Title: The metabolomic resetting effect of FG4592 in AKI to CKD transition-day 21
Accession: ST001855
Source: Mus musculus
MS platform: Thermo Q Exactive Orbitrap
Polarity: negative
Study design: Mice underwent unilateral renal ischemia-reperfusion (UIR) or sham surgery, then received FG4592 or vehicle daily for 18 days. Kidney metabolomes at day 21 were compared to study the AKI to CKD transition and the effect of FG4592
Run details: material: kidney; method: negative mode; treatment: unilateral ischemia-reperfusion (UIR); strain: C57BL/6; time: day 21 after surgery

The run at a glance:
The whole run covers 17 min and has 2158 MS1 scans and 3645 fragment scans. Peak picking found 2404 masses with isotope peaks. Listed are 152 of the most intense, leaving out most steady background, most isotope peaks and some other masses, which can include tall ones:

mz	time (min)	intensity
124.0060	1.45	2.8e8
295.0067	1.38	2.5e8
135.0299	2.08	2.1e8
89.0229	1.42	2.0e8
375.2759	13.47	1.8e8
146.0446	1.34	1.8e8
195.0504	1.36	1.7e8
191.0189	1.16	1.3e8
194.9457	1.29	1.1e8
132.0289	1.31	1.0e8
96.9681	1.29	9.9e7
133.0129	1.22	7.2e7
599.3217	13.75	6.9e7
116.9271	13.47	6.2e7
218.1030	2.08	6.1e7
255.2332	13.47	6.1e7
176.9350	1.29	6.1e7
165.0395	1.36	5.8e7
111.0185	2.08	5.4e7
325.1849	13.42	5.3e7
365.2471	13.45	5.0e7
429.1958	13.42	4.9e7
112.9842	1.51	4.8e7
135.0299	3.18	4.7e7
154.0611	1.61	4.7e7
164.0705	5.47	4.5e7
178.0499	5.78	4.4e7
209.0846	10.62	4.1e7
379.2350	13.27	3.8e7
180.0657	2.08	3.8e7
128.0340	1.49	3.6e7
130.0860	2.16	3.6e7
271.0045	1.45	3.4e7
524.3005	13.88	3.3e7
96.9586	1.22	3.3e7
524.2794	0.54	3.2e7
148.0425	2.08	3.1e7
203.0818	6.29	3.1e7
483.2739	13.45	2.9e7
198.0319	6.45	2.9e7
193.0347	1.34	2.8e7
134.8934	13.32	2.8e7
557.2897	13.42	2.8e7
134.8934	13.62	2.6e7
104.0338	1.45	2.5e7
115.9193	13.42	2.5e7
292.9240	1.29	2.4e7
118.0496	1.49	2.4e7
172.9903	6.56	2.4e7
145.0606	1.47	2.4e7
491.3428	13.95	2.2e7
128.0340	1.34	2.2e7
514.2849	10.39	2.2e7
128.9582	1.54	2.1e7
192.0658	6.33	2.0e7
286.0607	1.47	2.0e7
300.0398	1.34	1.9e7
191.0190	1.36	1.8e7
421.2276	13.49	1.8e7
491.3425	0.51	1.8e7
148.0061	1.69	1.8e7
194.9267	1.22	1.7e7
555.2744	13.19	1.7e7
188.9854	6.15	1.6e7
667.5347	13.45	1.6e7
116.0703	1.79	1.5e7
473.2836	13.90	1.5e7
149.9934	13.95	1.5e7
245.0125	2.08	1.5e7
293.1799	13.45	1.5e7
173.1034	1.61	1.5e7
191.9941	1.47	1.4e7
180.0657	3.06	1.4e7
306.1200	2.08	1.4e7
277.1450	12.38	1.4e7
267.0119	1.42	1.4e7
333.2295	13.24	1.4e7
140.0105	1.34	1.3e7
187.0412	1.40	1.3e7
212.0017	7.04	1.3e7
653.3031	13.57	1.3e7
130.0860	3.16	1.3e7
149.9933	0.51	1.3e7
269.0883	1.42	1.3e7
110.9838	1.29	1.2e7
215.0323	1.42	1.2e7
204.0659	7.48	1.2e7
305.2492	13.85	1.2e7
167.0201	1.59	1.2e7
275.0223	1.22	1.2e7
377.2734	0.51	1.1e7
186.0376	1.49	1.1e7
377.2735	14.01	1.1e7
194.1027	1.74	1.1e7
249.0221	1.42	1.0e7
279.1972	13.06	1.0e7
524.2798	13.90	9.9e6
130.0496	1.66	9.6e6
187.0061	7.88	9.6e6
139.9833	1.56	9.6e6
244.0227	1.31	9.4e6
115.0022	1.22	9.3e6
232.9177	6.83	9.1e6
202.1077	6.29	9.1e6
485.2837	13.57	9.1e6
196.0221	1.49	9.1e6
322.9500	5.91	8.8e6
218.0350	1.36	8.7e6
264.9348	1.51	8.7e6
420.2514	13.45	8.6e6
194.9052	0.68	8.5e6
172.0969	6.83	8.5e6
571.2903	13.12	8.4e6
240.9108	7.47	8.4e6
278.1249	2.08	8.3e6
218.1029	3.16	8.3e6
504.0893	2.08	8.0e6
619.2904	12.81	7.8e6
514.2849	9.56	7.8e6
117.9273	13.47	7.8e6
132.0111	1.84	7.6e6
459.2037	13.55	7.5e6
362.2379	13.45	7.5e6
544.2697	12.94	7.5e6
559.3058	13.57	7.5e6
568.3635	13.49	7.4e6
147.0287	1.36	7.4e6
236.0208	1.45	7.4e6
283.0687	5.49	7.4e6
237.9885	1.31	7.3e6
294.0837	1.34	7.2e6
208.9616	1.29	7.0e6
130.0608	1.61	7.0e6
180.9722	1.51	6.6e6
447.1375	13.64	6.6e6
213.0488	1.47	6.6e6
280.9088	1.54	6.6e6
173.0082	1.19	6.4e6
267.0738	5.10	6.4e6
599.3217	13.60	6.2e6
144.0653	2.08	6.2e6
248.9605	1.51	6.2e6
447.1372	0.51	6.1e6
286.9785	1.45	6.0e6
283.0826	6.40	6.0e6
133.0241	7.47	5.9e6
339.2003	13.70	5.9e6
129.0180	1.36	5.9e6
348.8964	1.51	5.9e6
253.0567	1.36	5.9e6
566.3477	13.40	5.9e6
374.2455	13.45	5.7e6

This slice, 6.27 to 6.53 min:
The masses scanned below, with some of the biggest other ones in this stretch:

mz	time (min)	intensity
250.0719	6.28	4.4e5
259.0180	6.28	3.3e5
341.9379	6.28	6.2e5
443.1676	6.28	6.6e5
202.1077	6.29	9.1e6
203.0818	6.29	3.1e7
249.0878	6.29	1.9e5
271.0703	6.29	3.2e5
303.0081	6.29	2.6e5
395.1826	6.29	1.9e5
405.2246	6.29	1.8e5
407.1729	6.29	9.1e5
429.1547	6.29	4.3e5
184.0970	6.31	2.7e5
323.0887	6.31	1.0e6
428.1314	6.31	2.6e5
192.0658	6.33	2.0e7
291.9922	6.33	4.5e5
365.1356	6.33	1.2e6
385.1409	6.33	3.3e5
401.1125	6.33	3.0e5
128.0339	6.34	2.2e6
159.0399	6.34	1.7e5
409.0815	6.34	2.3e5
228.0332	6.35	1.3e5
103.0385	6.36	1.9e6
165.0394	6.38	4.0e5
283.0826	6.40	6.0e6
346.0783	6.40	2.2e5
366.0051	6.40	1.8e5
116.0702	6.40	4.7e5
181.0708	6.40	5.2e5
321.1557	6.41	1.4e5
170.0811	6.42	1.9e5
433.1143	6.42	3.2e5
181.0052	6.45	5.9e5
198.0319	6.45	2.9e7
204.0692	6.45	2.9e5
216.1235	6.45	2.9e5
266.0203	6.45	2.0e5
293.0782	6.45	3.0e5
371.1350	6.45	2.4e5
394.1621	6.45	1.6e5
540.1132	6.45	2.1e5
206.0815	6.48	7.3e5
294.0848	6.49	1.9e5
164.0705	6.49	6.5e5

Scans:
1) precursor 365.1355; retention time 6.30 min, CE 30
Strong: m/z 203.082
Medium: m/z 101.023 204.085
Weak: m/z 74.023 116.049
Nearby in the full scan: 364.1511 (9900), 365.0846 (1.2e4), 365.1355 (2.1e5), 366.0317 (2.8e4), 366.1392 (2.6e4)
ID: Ion C17H21N2O7-, likely [M-H]- of C17H22N2O7; structure open. Likely class: Carboxylic acids and derivatives.
Annotated peaks:
m/z 101.023 C4H5O3-
m/z 203.082 C11H11N2O2-
Structure candidates for C17H22N2O7 [M-H]-, most likely first:
1-beta-D-Glucopyranosyl-L-tryptophan, NC(Cc1cn(C2OC(CO)C(O)C(O)C2O)c2ccccc12)C(=O)O 0.07
N-(1-Deoxy-1-fructosyl)tryptophan, O=C(O)C(Cc1c[nH]c2ccccc12)NCC1(O)OC(CO)C(O)C1O 0.05
NC(Cc1c[nH]c2ccccc12)C(=O)OCC1OC(O)C(O)C(O)C1O 0.05
NC(Cc1c[nH]c2ccccc12)C(=O)OCC1OC(O)(CO)C(O)C1O 0.03
NC(Cc1c[nH]c2ccccc12)C(=O)OC1C(O)OC(CO)C(O)C1O 0.03
something else 0.77

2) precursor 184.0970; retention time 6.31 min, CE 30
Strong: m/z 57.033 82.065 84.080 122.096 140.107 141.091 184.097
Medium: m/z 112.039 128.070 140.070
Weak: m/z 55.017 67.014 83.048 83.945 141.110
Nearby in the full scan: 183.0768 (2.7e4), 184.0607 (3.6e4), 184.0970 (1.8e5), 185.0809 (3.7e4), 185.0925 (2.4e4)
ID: Ion formula C9H14NO3-; adduct and structure open.
Annotated peaks:
m/z 57.033 C3H5O-
m/z 82.065 C5H8N-
m/z 83.048 C5H7O-
m/z 84.080 C5H10N-
m/z 112.039 C5H6NO2- (loss of C4H8O)
m/z 122.096 C8H12N- (loss of CH2O3)
m/z 128.070 C6H10NO2- (loss of C3H4O)
m/z 140.070 C7H10NO2- (loss of C2H4O)
m/z 140.107 C8H14NO- (loss of CO2)
m/z 141.091 C8H13O2- (loss of HNCO)
m/z 184.097 C9H14NO3- precursor

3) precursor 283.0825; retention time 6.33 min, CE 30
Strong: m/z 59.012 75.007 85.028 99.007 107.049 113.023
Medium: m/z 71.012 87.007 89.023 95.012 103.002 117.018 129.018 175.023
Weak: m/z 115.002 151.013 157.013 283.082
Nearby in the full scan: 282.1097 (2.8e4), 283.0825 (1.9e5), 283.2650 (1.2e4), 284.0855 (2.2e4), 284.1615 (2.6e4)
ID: [M-H]-, C13H16O7, Cc1ccc(OC2OC(C(=O)O)C(O)C(O)C2O)cc1, P-cresol glucuronide [level 2] Stereochemistry is not determined. Belongs to Organic oxygen compounds / Organooxygen compounds.
Annotated peaks:
m/z 59.012 C2H3O2-
m/z 71.012 C3H3O2-
m/z 75.007 C2H3O3-
m/z 85.028 C4H5O2-
m/z 87.007 C3H3O3-
m/z 89.023 C3H5O3-
m/z 95.012 C5H3O2-
m/z 99.007 C4H3O3-
m/z 103.002 C3H3O4-
m/z 107.049 C7H7O-
m/z 113.023 C5H5O3-
m/z 115.002 C4H3O4-
m/z 117.018 C4H5O4-
m/z 129.018 C5H5O4-
m/z 157.013 C6H5O5-
m/z 175.023 C6H7O6-
m/z 283.082 C13H15O7- precursor

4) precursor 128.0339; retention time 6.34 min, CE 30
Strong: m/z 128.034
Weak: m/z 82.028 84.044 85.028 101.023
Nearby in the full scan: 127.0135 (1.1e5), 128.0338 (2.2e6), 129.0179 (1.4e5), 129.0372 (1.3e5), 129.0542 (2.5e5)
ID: Ion formula C5H6NO3-; adduct and structure open. Possibly formed in the source.
Annotated peaks:
m/z 82.028 C4H4NO- (loss of CH2O2)
m/z 84.044 C4H6NO- (loss of CO2)
m/z 85.028 C4H5O2- (loss of HNCO)
m/z 101.023 C4H5O3- (loss of HCN)
m/z 128.034 C5H6NO3- precursor

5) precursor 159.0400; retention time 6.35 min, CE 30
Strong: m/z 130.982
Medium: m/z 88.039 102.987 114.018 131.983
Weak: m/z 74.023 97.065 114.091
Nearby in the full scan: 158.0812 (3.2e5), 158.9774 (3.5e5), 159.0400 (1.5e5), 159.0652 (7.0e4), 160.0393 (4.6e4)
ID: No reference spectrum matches. No formula scored well. Fragments with one fitting formula: 114.018 C4H4NO3-, 88.039 C3H6NO2-. The spectrum may be mixed.

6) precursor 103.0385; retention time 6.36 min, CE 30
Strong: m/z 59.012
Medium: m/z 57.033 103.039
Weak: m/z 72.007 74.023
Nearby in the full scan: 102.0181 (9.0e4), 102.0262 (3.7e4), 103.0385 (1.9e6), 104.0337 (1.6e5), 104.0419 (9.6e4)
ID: Ion formula C4H7O3-; adduct and structure open.
Annotated peaks:
m/z 57.033 C3H5O- (loss of CH2O2)
m/z 59.012 C2H3O2- (loss of C2H4O)
m/z 103.039 C4H7O3- precursor

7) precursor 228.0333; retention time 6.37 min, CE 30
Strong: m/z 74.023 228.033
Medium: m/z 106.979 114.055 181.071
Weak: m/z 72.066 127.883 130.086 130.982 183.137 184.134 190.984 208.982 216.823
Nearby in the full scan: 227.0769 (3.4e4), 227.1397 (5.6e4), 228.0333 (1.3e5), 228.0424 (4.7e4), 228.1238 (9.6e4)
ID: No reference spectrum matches. Formula candidates: C9H10NO4S-, score 0.28. Fragments with one fitting formula: 74.023 C2H4NO2-. The spectrum may be mixed.

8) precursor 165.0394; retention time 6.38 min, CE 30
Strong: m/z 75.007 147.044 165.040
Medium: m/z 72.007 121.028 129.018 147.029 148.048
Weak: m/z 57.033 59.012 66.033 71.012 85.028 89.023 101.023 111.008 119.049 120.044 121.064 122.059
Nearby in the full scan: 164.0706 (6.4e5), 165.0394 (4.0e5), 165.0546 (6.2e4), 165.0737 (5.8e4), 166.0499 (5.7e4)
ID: Ion formula C5H9O6-; adduct and structure open. Likely class: Organooxygen compounds.
Annotated peaks:
m/z 57.033 C3H5O-
m/z 59.012 C2H3O2-
m/z 75.007 C2H3O3- (loss of C3H6O3)
m/z 85.028 C4H5O2- (loss of CH4O4)
m/z 89.023 C3H5O3- (loss of C2H4O3)
m/z 111.008 C5H3O3- (loss of 3 H2O)
m/z 129.018 C5H5O4- (loss of 2 H2O)
m/z 147.029 C5H7O5- (loss of H2O)
m/z 165.040 C5H9O6- precursor

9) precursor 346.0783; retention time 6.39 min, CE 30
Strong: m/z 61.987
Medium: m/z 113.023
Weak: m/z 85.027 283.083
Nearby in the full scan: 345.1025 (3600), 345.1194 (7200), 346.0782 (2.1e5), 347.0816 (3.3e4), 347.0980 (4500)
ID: Appears at about the same time as scan 3, and the two masses fit one molecule, C13H16O7, as [M-H]- there and [M+NO3]- here. From this scan alone: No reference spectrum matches. Formula candidates: C13H16NO10-, score 0.68.

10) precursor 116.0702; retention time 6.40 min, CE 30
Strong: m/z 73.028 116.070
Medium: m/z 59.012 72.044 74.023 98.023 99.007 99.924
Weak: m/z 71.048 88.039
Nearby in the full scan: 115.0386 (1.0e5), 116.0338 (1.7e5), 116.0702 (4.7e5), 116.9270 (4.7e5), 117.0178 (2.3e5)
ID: Ion C5H10NO2-, likely [M-H]- of C5H11NO2; structure open. Likely class: Carboxylic acids and derivatives.
Annotated peaks:
m/z 59.012 C2H3O2- (loss of C3H7N)
m/z 71.048 C4H7O- (loss of CH3NO)
m/z 72.044 C3H6NO- (loss of C2H4O)
m/z 73.028 C3H5O2- (loss of C2H5N)
m/z 74.023 C2H4NO2- (loss of C3H6)
m/z 88.039 C3H6NO2- (loss of C2H4)
m/z 116.070 C5H10NO2- precursor
Structure candidates for C5H11NO2 [M-H]-, most likely first:
VALINE, CC(C)C(N)C(=O)O 0.10
something else 0.90

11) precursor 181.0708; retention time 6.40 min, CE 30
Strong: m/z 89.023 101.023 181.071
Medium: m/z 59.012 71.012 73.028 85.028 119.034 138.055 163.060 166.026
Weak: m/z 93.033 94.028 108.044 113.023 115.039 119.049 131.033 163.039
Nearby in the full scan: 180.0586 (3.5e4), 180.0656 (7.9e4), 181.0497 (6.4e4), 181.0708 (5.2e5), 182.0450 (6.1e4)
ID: Tentative: Mannitol (C6H14O6, [M-H]-), OCC(O)C(O)C(O)C(O)CO, or a close isomer. (Organic oxygen compounds > Organooxygen compounds).
Annotated peaks:
m/z 59.012 C2H3O2-
m/z 71.012 C3H3O2-
m/z 73.028 C3H5O2-
m/z 85.028 C4H5O2-
m/z 89.023 C3H5O3- (loss of C3H8O3)
m/z 101.023 C4H5O3-
m/z 113.023 C5H5O3-
m/z 119.034 C4H7O4- (loss of C2H6O2)
m/z 163.060 C6H11O5- (loss of H2O)
m/z 181.071 C6H13O6- precursor

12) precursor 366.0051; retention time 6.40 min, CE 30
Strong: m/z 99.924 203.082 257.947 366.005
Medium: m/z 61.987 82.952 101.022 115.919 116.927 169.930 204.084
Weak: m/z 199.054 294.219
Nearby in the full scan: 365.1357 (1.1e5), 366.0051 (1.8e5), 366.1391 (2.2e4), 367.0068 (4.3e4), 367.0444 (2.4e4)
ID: Likely inorganic or metal-containing ion.

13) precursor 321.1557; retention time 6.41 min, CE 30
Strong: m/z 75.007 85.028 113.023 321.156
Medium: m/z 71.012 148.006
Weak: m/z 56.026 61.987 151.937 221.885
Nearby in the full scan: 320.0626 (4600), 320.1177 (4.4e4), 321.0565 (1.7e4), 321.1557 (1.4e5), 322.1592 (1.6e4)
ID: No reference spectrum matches. Formula candidates: C15H21N4O4-, score 0.31. Fragments with one fitting formula: 75.007 C2H3O3-, 71.012 C3H3O2-.

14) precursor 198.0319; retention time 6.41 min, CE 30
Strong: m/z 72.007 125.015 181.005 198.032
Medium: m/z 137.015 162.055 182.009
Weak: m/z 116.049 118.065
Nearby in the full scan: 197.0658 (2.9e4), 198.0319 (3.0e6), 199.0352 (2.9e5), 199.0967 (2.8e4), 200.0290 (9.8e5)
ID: Ion formula C9H9ClNO2-; adduct and structure open. Likely class: Carboxylic acids and derivatives.
Annotated peaks:
m/z 72.007 C2H2NO2-
m/z 116.049 C8H6N- (loss of CH3ClO2)
m/z 118.065 C8H8N- (loss of CHClO2)
m/z 125.015 C7H6Cl- (loss of C2H3NO2)
m/z 137.015 C8H6Cl- (loss of CH3NO2)
m/z 162.055 C9H8NO2- (loss of HCl)
m/z 181.005 C9H6ClO2- (loss of NH3)
m/z 198.032 C9H9ClNO2- precursor

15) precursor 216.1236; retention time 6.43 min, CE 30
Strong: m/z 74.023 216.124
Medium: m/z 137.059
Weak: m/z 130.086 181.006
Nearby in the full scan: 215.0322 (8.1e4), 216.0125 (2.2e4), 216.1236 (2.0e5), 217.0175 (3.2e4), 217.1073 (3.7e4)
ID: Ion C10H18NO4-, likely [M-H]- of C10H19NO4; structure open. Likely class: Carboxylic acids and derivatives.
Annotated peaks:
m/z 74.023 C2H4NO2-
m/z 130.086 C6H12NO2- (loss of C4H6O2)
m/z 137.059 C8H9O2-
m/z 216.124 C10H18NO4- precursor
Structure candidates for C10H19NO4 [M-H]-, most likely first:
2-(7-hydroxyoctanoylamino)acetic acid, CC(O)CCCCCC(=O)NCC(=O)O (in silico) 0.21
something else 0.79

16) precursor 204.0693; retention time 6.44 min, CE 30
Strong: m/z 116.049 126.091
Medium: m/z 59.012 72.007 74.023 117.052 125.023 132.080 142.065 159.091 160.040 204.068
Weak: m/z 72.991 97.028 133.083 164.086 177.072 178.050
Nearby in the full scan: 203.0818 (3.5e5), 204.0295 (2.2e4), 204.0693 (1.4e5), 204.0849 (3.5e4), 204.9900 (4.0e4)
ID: Ion C8H14NO3S-, likely [M-H]- of C8H15NO3S; structure open. Likely class: Carboxylic acids and derivatives.
Annotated peaks:
m/z 59.012 C2H3O2-
m/z 72.007 C2H2NO2-
m/z 74.023 C2H4NO2-
m/z 97.028 C5H5O2-
m/z 116.049 C8H6N-
m/z 125.023 C6H5O3-
m/z 126.091 C7H12NO- (loss of CH2O2S)
m/z 204.068 C8H14NO3S- precursor
Structure candidates for C8H15NO3S [M-H]-, most likely first:
2-(pentanoylamino)-3-sulfanylpropanoic acid, CCCCC(=O)NC(CS)C(=O)O 0.17
CCC(C)C(=O)NC(CS)C(=O)O (in silico) 0.03
something else 0.80

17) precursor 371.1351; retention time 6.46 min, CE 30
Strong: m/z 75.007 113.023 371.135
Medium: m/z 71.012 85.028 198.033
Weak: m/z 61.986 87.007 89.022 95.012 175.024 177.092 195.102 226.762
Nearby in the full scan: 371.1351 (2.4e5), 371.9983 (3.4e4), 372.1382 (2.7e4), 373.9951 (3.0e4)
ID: Ion C17H23O9-, likely [M-H]- of C17H24O9; structure open.
Annotated peaks:
m/z 71.012 C3H3O2-
m/z 75.007 C2H3O3-
m/z 85.028 C4H5O2-
m/z 87.007 C3H3O3-
m/z 89.022 C3H5O3-
m/z 95.012 C5H3O2-
m/z 113.023 C5H5O3-
m/z 175.024 C6H7O6-
m/z 177.092 C11H13O2-
m/z 195.102 C11H15O3-
m/z 371.135 C17H23O9- precursor

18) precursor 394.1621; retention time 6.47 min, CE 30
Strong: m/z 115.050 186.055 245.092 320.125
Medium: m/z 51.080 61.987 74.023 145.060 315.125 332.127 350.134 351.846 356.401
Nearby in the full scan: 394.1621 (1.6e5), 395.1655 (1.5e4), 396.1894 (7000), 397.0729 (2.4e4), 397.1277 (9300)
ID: Ion formula C18H24N3O7-; adduct and structure open.
Annotated peaks:
m/z 74.023 C2H4NO2-
m/z 115.050 C4H7N2O2-
m/z 145.060 C5H9N2O3-
m/z 186.055 C11H8NO2-
m/z 245.092 C13H13N2O3-
m/z 320.125 C15H18N3O5- (loss of C3H6O2)
m/z 350.134 C16H20N3O6- (loss of C2H4O)

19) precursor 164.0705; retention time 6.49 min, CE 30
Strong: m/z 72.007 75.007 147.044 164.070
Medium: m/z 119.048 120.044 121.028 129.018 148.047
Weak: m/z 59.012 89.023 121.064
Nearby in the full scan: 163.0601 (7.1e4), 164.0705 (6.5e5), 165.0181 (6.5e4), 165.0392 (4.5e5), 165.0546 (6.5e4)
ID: Formula C9H11NO2, ion [M-H]-. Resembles Phenylalanine (NC(Cc1ccccc1)C(=O)O) but not peak for peak; possibly an isomer.
Annotated peaks:
m/z 72.007 C2H2NO2- (loss of C7H8)
m/z 119.048 C8H7O- (loss of CH3NO)
m/z 121.028 C7H5O2- (loss of C2H5N)
m/z 147.044 C9H7O2- (loss of NH3)
m/z 164.070 C9H10NO2- precursor

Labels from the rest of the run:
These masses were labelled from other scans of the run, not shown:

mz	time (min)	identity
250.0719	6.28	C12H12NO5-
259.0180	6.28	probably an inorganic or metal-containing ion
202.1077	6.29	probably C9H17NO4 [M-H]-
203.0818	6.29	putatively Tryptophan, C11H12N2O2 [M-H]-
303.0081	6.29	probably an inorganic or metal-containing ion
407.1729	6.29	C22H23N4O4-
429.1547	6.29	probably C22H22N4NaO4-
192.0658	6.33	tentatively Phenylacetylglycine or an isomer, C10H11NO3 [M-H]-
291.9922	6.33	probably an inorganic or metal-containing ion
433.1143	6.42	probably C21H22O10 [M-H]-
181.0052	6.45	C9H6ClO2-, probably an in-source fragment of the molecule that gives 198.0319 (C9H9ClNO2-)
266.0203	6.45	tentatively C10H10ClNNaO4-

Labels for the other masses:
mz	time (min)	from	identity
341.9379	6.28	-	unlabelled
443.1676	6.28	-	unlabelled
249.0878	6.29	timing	probably [M+HCOO]- of the molecule that gives 203.0818 (putatively Tryptophan)
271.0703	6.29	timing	probably [M-H+HCOONa]- of the molecule that gives 203.0818 (putatively Tryptophan)
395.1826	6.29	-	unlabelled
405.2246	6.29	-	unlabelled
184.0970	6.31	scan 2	C9H14NO3-
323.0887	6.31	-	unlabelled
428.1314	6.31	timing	probably [M+NO3]- of the molecule that gives 365.1356 (C17H22N2O7)
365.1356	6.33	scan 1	probably C17H22N2O7 [M-H]-
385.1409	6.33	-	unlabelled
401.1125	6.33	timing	probably [M+Cl]- of the molecule that gives 365.1356 (C17H22N2O7)
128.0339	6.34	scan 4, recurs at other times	C5H6NO3- (perhaps background, or a peak's tail)
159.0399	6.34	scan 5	unlabelled
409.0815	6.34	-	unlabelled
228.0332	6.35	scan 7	unlabelled
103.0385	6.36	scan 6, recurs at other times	C4H7O3- (perhaps background, or a peak's tail)
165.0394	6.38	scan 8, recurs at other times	C5H9O6- (perhaps background, or a peak's tail)
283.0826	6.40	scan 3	putatively P-cresol glucuronide or an isomer, C13H16O7 [M-H]-
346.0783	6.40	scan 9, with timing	probably [M+NO3]- of the molecule that gives 283.0826 (putatively P-cresol glucuronide or an isomer)
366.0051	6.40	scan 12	probably an inorganic or metal-containing ion
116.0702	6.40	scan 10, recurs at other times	probably C5H11NO2 [M-H]- (perhaps background, or a peak's tail)
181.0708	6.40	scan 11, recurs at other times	tentatively Mannitol or an isomer, C6H14O6 [M-H]- (perhaps background, or a peak's tail)
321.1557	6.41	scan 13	unlabelled
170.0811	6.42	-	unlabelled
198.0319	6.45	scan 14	C9H9ClNO2-
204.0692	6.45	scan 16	probably C8H15NO3S [M-H]-
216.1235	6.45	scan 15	probably C10H19NO4 [M-H]-
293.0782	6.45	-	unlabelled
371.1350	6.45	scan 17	probably C17H24O9 [M-H]-
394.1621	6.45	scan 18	C18H24N3O7-
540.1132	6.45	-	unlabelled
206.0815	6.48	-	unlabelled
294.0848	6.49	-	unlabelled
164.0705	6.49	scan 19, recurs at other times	tentatively Phenylalanine or an isomer, C9H11NO2 [M-H]- (perhaps background, or a peak's tail)

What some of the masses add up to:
- At 6.29 min, 3 masses probably come from one molecule, putatively Tryptophan (C11H12N2O2): 203.0818 [M-H]-, 249.0878 [M+HCOO]- and 271.0703 [M-H+HCOONa]-.
- At 6.33 min, 3 masses probably come from one molecule, C17H22N2O7: 365.1356 [M-H]-, 401.1125 [M+Cl]- and 428.1314 [M+NO3]-.
- At 6.40 min, 2 masses probably come from one molecule, putatively P-cresol glucuronide or an isomer (C13H16O7): 283.0826 [M-H]- and 346.0783 [M+NO3]-.